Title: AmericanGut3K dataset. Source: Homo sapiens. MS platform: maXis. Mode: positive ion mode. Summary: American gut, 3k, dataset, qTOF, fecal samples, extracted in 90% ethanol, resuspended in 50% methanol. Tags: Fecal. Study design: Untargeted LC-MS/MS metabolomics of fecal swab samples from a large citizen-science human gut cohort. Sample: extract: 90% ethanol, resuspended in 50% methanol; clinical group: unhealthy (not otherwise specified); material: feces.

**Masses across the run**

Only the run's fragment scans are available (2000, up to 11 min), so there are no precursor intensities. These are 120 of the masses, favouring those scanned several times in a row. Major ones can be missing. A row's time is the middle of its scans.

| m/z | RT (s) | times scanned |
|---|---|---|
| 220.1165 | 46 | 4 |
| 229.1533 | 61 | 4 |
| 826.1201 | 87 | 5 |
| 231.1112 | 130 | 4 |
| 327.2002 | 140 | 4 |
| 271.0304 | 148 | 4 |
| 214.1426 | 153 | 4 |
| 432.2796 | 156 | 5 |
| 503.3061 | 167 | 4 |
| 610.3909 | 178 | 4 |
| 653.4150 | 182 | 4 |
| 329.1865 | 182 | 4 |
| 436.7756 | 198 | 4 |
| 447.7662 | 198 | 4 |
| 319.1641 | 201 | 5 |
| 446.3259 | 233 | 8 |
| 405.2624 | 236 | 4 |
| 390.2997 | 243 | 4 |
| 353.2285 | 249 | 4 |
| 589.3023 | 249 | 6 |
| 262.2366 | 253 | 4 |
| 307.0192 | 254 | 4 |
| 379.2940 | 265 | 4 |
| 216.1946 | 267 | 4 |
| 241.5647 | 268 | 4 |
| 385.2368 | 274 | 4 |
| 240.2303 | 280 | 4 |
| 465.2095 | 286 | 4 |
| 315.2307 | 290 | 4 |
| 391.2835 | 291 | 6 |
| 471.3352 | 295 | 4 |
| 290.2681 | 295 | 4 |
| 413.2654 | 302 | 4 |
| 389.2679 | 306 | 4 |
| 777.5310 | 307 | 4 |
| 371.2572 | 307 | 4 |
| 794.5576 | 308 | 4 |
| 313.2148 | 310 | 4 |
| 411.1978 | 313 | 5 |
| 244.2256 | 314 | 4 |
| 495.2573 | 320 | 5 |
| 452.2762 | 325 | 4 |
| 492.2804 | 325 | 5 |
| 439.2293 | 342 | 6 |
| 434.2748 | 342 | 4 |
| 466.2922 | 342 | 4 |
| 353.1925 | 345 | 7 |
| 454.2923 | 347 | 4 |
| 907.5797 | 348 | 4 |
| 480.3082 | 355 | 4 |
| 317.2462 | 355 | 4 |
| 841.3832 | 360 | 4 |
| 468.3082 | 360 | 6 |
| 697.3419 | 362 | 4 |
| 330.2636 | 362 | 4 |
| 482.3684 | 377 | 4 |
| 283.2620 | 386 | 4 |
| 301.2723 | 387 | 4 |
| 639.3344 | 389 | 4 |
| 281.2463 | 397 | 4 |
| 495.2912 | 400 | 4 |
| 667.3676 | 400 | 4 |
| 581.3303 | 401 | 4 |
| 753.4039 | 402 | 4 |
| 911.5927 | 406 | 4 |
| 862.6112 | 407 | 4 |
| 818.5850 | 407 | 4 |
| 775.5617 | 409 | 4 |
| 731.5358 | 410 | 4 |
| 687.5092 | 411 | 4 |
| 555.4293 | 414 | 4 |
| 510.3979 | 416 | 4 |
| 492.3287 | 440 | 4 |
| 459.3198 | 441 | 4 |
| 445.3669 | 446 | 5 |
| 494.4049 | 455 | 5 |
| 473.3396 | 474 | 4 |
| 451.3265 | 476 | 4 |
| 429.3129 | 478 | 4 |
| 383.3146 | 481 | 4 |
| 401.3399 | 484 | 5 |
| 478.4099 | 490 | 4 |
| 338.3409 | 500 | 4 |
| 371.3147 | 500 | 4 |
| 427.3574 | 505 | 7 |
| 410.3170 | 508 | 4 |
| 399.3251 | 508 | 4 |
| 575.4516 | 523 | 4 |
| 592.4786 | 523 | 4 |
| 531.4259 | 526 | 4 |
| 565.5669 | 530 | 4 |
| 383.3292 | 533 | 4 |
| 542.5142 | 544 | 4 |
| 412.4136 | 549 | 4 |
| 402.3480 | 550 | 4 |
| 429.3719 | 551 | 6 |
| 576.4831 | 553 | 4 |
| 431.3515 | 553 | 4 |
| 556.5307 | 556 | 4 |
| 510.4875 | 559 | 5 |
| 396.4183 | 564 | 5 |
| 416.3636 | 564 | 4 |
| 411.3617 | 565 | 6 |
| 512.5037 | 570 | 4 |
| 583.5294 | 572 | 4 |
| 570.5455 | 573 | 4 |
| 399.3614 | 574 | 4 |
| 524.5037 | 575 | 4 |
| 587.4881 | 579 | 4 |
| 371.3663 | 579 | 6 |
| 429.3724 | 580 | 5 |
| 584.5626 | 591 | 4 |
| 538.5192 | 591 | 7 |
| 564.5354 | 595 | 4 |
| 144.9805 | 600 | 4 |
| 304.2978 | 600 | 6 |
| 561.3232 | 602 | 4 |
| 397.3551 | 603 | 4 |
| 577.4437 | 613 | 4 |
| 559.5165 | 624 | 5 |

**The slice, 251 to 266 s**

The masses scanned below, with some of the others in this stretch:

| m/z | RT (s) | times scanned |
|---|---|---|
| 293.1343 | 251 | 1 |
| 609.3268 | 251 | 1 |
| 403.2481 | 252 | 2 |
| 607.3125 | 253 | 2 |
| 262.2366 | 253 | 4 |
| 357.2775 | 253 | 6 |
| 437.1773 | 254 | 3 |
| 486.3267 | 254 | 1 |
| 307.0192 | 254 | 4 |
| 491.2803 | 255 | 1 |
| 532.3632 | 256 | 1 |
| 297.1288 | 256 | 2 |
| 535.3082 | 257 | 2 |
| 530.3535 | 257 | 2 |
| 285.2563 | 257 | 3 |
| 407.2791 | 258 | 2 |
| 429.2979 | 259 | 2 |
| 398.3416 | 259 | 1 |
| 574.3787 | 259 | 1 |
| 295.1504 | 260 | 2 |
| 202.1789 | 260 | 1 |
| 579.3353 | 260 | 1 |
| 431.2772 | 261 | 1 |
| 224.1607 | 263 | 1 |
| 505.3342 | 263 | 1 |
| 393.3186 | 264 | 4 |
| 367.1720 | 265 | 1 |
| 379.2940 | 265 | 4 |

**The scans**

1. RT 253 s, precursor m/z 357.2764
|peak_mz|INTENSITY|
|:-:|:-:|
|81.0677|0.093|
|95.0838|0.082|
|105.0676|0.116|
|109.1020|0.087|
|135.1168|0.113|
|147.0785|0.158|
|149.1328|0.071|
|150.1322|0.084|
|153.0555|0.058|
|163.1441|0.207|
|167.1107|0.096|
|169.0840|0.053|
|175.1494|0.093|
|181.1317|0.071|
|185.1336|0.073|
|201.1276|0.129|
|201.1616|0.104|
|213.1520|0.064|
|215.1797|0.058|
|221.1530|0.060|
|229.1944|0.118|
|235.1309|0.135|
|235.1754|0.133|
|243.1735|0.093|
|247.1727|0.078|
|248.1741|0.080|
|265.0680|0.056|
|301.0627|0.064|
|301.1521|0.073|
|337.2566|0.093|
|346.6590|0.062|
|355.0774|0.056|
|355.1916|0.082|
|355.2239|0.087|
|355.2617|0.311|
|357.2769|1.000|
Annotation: Best ion formula, uncertain: C24H37O2+. This scan alone may not settle the call.

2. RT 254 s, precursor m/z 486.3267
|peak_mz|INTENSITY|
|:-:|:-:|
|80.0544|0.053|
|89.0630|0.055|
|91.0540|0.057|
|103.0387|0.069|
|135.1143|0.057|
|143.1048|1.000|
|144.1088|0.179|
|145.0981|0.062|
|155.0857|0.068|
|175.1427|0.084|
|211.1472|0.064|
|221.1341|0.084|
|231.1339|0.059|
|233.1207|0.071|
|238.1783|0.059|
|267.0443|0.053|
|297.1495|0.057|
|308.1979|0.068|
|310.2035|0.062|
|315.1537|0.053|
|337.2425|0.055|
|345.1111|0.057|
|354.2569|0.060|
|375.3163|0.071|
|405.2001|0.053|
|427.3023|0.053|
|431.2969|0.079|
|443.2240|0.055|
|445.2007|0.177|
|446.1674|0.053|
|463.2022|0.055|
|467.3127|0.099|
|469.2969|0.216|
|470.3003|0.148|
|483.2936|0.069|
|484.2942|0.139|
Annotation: C22H48NO10+; most likely C22H44O10 as [M+NH4]+. No structure assigned. This scan alone may not settle the call. Confidence 0.90.
Ranked candidates for C22H44O10 [M+NH4]+:
  CCCCCC(=O)OCCOCCOCCOCCOCCOCCOCCOCCO: 0.37
  something else: 0.63
Peaks:
  m/z 469.2969 C22H45O10+
  m/z 297.1495 C12H25O8+
  m/z 238.1783 C14H24NO2+
  m/z 211.1472 C16H19+
  m/z 143.1048 C8H15O2+
  m/z 135.1143 C10H15+
  m/z 103.0387 C4H7O3+
  m/z 91.0540 C7H7+

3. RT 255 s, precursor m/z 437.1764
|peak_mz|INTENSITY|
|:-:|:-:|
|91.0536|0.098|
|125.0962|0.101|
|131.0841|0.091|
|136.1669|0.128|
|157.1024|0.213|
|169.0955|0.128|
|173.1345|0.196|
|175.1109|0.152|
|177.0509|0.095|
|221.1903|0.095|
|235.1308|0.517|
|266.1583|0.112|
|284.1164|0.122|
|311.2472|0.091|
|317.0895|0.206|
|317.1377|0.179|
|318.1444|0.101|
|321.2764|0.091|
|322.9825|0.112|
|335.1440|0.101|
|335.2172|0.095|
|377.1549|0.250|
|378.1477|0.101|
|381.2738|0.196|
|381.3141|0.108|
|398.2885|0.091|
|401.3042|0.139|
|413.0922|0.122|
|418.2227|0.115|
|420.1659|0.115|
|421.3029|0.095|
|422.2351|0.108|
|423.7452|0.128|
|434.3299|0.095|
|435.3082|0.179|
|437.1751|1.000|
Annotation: Best ion formula, uncertain: C20H30NaO9+.

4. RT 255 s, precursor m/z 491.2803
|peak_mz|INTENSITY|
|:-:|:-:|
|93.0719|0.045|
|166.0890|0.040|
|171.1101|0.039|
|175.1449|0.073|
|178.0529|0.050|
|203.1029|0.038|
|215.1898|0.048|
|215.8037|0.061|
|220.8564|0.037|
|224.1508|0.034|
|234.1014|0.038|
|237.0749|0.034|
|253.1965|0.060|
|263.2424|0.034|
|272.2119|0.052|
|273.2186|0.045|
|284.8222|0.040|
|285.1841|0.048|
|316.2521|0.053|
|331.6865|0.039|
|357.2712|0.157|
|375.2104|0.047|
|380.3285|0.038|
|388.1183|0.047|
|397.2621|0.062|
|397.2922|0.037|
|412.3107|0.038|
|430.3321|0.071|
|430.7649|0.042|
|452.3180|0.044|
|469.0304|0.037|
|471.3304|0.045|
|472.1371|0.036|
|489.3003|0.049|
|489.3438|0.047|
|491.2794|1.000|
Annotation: Elutes with scan 2, and together they fit one molecule, C22H44O10, as [M+NH4]+ there and [M+Na]+ here. That would make the ion C22H44NaO10+.

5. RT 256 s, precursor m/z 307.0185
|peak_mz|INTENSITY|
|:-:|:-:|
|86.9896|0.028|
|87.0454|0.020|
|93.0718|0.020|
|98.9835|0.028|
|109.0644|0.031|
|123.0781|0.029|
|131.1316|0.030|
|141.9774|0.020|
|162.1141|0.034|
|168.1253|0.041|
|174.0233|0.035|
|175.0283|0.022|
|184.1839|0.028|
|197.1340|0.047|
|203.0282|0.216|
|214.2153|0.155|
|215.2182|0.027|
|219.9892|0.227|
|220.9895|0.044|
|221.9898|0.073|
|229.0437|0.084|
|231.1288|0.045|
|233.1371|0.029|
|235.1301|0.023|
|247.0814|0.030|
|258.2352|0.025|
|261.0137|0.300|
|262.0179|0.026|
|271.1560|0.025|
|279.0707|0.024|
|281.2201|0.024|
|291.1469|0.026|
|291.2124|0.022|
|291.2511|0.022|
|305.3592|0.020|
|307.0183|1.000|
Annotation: Best ion formula, uncertain: C13H11N2O3S2+. This scan alone may not settle the call.

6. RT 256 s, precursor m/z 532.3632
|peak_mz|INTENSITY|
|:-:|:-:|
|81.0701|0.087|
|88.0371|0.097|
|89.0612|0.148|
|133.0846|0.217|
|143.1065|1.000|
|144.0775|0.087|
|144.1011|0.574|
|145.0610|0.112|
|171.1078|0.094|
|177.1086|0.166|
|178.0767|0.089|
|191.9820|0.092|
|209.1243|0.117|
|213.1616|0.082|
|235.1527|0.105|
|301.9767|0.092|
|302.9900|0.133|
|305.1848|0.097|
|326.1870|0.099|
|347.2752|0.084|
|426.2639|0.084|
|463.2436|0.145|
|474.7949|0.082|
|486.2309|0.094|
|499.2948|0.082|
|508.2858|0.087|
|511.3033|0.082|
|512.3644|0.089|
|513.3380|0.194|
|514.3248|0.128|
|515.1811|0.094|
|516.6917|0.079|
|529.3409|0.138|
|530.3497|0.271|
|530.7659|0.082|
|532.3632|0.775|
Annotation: Fragments with one fitting formula: 143.1065 C8H15O2+, 81.0701 C6H9+.

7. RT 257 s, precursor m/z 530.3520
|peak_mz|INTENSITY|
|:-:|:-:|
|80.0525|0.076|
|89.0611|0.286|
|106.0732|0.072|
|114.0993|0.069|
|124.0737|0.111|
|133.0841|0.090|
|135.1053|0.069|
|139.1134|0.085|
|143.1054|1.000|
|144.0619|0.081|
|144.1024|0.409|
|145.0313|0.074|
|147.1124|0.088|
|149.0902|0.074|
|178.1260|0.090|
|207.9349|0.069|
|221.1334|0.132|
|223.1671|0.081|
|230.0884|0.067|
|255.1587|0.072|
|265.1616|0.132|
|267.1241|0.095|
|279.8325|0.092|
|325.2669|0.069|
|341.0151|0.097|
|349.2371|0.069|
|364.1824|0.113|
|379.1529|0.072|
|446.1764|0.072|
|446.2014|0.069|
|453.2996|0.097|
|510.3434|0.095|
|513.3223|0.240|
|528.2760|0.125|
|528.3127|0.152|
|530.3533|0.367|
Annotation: [M+NH4]+ of C24H48O11; best candidate, uncertain: CCCCCC(=O)OCCOCCOCCOCCOCCOCCOCCOCCOCCO. Confidence 0.67. Likely class: Fatty Acyls. This scan alone may not settle the call.
Ranked candidates for C24H48O11 [M+NH4]+:
  CCCCCC(=O)OCCOCCOCCOCCOCCOCCOCCOCCOCCO: 0.67
  something else: 0.33
Peaks:
  m/z 530.3533 C24H52NO11+ precursor
  m/z 513.3223 C24H49O11+
  m/z 453.2996 C22H45O9+
  m/z 265.1616 C12H25O6+
  m/z 223.1671 C14H23O2+
  m/z 143.1054 C8H15O2+
  m/z 133.0841 C6H13O3+

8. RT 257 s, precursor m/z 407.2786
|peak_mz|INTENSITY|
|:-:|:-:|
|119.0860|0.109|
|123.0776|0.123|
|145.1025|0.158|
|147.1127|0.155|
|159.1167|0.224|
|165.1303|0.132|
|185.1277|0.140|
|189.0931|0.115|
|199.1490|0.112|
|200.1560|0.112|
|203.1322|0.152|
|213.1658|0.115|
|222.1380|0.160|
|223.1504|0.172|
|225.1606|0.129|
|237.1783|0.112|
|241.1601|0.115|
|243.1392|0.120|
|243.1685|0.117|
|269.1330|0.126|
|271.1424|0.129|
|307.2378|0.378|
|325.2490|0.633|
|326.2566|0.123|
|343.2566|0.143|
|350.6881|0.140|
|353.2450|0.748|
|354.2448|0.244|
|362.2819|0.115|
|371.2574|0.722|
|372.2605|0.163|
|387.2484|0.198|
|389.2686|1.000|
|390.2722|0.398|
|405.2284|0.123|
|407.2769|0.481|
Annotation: Ion formula C24H39O5+; adduct and structure open.

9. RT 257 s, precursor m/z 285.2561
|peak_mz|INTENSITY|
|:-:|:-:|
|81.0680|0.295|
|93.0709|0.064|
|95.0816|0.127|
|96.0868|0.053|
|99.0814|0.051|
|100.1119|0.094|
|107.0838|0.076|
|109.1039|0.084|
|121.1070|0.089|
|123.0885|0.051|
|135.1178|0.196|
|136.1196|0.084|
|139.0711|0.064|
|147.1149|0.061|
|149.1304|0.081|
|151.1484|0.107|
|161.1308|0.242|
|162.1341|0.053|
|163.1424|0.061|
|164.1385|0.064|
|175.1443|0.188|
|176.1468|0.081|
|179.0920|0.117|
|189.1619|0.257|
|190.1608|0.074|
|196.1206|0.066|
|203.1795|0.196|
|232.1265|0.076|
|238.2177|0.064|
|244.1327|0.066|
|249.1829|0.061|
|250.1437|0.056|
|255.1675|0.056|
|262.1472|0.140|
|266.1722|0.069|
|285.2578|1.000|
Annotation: Best ion formula, uncertain: C21H33+.

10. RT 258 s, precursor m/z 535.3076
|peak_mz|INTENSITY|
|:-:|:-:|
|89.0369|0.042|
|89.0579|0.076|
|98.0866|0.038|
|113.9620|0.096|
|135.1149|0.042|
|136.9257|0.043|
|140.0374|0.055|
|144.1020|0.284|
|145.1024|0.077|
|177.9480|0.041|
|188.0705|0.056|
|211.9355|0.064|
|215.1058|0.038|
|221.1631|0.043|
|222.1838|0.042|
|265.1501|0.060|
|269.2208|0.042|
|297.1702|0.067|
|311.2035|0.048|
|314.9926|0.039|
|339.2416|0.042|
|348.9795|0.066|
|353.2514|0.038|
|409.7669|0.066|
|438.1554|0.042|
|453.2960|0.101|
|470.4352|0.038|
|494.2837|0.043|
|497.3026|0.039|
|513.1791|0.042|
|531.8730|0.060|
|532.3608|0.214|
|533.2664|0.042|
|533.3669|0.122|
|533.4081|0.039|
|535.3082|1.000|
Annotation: Elutes with scan 7, and together they fit one molecule, C24H48O11, as [M+NH4]+ there and [M+Na]+ here. The ion is then C24H48NaO11+.

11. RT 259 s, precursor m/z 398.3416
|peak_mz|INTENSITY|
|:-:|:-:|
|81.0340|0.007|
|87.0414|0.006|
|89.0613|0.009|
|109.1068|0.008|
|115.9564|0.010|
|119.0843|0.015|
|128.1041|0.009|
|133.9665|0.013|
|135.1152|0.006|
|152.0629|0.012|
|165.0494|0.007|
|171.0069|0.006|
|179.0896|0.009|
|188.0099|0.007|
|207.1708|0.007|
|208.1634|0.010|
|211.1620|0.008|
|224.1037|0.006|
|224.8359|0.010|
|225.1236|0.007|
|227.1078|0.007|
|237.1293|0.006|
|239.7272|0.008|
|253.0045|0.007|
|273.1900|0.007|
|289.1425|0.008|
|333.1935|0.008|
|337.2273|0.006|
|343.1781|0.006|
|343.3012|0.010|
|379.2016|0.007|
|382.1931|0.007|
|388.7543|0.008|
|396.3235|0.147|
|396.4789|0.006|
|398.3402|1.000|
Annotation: Best ion formula, uncertain: C27H44NO+.

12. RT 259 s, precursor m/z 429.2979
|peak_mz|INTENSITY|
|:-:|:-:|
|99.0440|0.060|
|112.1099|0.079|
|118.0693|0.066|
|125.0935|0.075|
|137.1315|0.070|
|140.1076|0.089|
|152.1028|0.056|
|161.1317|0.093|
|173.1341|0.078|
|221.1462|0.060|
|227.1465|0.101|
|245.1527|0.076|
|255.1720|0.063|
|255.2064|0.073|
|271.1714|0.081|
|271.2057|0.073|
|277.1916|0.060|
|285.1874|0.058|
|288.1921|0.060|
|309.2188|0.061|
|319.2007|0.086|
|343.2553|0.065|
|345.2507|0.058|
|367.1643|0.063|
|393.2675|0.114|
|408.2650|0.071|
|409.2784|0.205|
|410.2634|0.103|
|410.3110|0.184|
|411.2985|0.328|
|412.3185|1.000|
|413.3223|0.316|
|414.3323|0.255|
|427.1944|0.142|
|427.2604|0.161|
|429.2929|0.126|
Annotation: Best ion formula, uncertain: C27H41O4+. This scan alone may not settle the call. Much of the strong signal is not assigned to this ion.

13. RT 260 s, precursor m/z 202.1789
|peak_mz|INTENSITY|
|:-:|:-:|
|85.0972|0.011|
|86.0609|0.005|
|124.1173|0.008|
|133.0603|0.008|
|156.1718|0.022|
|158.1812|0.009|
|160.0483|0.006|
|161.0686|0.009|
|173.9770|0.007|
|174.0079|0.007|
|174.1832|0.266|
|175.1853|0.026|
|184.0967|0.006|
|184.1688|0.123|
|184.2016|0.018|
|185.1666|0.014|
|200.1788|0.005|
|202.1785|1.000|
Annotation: C11H24NO2+; most likely C11H23NO2 as [M+H]+. No structure assigned. This scan alone may not settle the call. Confidence 0.82.
Peaks:
  m/z 202.1785 C11H24NO2+ precursor
  m/z 184.1688 C11H22NO+
  m/z 174.1832 C10H24NO+

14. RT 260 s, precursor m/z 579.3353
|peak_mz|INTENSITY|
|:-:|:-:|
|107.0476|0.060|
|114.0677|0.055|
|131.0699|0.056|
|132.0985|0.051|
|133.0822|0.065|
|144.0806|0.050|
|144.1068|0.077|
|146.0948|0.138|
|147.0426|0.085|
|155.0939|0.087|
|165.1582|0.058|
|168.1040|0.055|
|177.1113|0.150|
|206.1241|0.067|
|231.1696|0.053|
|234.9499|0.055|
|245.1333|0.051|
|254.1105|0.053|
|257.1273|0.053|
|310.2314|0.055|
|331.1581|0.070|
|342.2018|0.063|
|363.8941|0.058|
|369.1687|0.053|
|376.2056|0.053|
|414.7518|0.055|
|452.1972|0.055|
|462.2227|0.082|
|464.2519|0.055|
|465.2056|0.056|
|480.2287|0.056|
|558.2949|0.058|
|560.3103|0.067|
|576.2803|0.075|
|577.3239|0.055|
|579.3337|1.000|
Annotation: Best ion formula, uncertain: C26H52NaO12+. This ion alone may not settle the call.

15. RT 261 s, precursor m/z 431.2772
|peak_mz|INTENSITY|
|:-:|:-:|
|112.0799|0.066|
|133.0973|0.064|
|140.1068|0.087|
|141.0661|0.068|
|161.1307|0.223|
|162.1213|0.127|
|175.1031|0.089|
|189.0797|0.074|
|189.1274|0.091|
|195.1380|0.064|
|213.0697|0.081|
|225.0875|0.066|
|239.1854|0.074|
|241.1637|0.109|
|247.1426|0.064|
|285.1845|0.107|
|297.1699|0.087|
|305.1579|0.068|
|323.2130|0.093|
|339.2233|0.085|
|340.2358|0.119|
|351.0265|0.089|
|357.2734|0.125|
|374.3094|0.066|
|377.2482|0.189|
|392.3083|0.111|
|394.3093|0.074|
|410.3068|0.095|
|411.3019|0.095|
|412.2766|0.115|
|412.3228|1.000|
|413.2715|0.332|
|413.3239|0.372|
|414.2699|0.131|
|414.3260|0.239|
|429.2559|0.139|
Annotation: Best ion formula, uncertain: C26H39O5+. This scan alone may not settle the call. Much of the strong signal is not assigned to this ion.

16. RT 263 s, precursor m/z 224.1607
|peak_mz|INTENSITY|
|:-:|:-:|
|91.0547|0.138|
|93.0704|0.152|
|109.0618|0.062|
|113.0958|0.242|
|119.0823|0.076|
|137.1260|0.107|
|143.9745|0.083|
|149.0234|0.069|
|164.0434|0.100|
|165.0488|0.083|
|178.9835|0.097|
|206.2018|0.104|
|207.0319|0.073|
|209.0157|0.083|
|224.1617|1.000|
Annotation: Appears at about the same time as scan 13, and the two masses fit one molecule, C11H23NO2, as [M+H]+ there and [M+Na]+ here. That would make the ion C11H23NNaO2+.

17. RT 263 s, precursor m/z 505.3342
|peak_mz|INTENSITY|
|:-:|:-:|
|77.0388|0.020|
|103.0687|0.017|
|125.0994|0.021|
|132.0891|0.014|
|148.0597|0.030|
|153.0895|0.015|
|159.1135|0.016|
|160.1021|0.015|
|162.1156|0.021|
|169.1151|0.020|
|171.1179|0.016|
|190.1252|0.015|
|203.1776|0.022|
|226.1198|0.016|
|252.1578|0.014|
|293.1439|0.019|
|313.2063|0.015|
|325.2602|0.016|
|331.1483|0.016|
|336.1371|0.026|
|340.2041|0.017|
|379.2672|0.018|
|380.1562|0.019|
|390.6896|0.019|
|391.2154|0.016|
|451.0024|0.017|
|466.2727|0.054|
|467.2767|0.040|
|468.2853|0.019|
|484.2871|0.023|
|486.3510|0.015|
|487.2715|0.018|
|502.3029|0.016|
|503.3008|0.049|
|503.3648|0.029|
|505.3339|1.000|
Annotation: Best ion formula, uncertain: C26H49O9+. This scan alone may not settle the call.

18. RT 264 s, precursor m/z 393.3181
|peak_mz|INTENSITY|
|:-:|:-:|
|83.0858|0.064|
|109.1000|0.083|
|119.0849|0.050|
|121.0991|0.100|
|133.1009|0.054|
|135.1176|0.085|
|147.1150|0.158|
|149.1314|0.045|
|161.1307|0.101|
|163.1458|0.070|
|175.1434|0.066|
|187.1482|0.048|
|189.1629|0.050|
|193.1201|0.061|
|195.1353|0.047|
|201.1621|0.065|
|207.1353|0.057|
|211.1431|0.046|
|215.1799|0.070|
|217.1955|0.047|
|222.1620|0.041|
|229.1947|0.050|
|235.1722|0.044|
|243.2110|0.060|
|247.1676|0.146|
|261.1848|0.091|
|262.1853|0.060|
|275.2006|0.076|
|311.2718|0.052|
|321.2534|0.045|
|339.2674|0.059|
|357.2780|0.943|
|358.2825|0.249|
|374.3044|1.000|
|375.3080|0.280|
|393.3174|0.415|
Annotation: Fragments with one fitting formula: 161.1307 C12H17+, 133.1009 C10H13+, 119.0849 C9H11+, 109.1000 C8H13+, 83.0858 C6H11+.

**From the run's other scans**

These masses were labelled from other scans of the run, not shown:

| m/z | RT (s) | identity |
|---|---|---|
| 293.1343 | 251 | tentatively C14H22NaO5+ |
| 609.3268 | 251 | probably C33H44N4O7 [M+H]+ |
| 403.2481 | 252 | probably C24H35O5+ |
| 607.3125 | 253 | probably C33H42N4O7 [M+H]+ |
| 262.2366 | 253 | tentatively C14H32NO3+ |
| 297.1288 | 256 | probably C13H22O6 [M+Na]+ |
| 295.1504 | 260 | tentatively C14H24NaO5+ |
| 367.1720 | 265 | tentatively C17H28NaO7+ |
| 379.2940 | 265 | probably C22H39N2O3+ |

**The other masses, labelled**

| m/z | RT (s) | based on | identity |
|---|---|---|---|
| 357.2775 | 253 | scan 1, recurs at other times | tentatively C24H37O2+ (perhaps background, or a peak's tail) |
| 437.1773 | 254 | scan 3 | tentatively C20H30NaO9+ |
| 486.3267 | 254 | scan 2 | probably C22H44O10 [M+NH4]+ |
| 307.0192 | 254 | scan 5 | tentatively C13H11N2O3S2+ |
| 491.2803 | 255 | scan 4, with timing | probably [M+Na]+ of the molecule that gives 486.3267 (C22H44O10) |
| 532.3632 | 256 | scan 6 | unknown |
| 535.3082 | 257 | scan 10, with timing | probably [M+Na]+ of the molecule that gives 530.3535 (tentatively CCCCCC(=O)OCCOCCOCCOCCOCCOCCOCCOCCOCCO), usually a lab contaminant |
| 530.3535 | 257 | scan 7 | tentatively CCCCCC(=O)OCCOCCOCCOCCOCCOCCOCCOCCOCCO, C24H48O11 [M+NH4]+, usually a lab contaminant |
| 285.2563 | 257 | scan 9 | tentatively C21H33+ |
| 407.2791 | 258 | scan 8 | probably C24H39O5+ |
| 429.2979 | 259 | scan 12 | tentatively C27H41O4+ (the spectrum may be mixed) |
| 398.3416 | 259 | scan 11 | tentatively C27H44NO+ |
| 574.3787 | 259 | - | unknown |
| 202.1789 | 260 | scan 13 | probably C11H23NO2 [M+H]+ |
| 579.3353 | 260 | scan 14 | tentatively C26H52NaO12+ |
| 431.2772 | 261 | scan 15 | tentatively C26H39O5+ (the spectrum may be mixed) |
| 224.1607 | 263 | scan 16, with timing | probably [M+Na]+ of the molecule that gives 202.1789 (C11H23NO2) |
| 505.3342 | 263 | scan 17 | tentatively C26H49O9+ |
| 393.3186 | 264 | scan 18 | unknown |

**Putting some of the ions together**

- At 254 s, 2 masses probably come from one molecule, C22H44O10: 486.3267 [M+NH4]+ and 491.2803 [M+Na]+.
- At 257 s, 2 masses probably come from one molecule, tentatively CCCCCC(=O)OCCOCCOCCOCCOCCOCCOCCOCCOCCO (C24H48O11), usually a lab contaminant: 530.3535 [M+NH4]+ and 535.3082 [M+Na]+.
- At 260 s, 2 masses probably come from one molecule, C11H23NO2: 202.1789 [M+H]+ and 224.1607 [M+Na]+.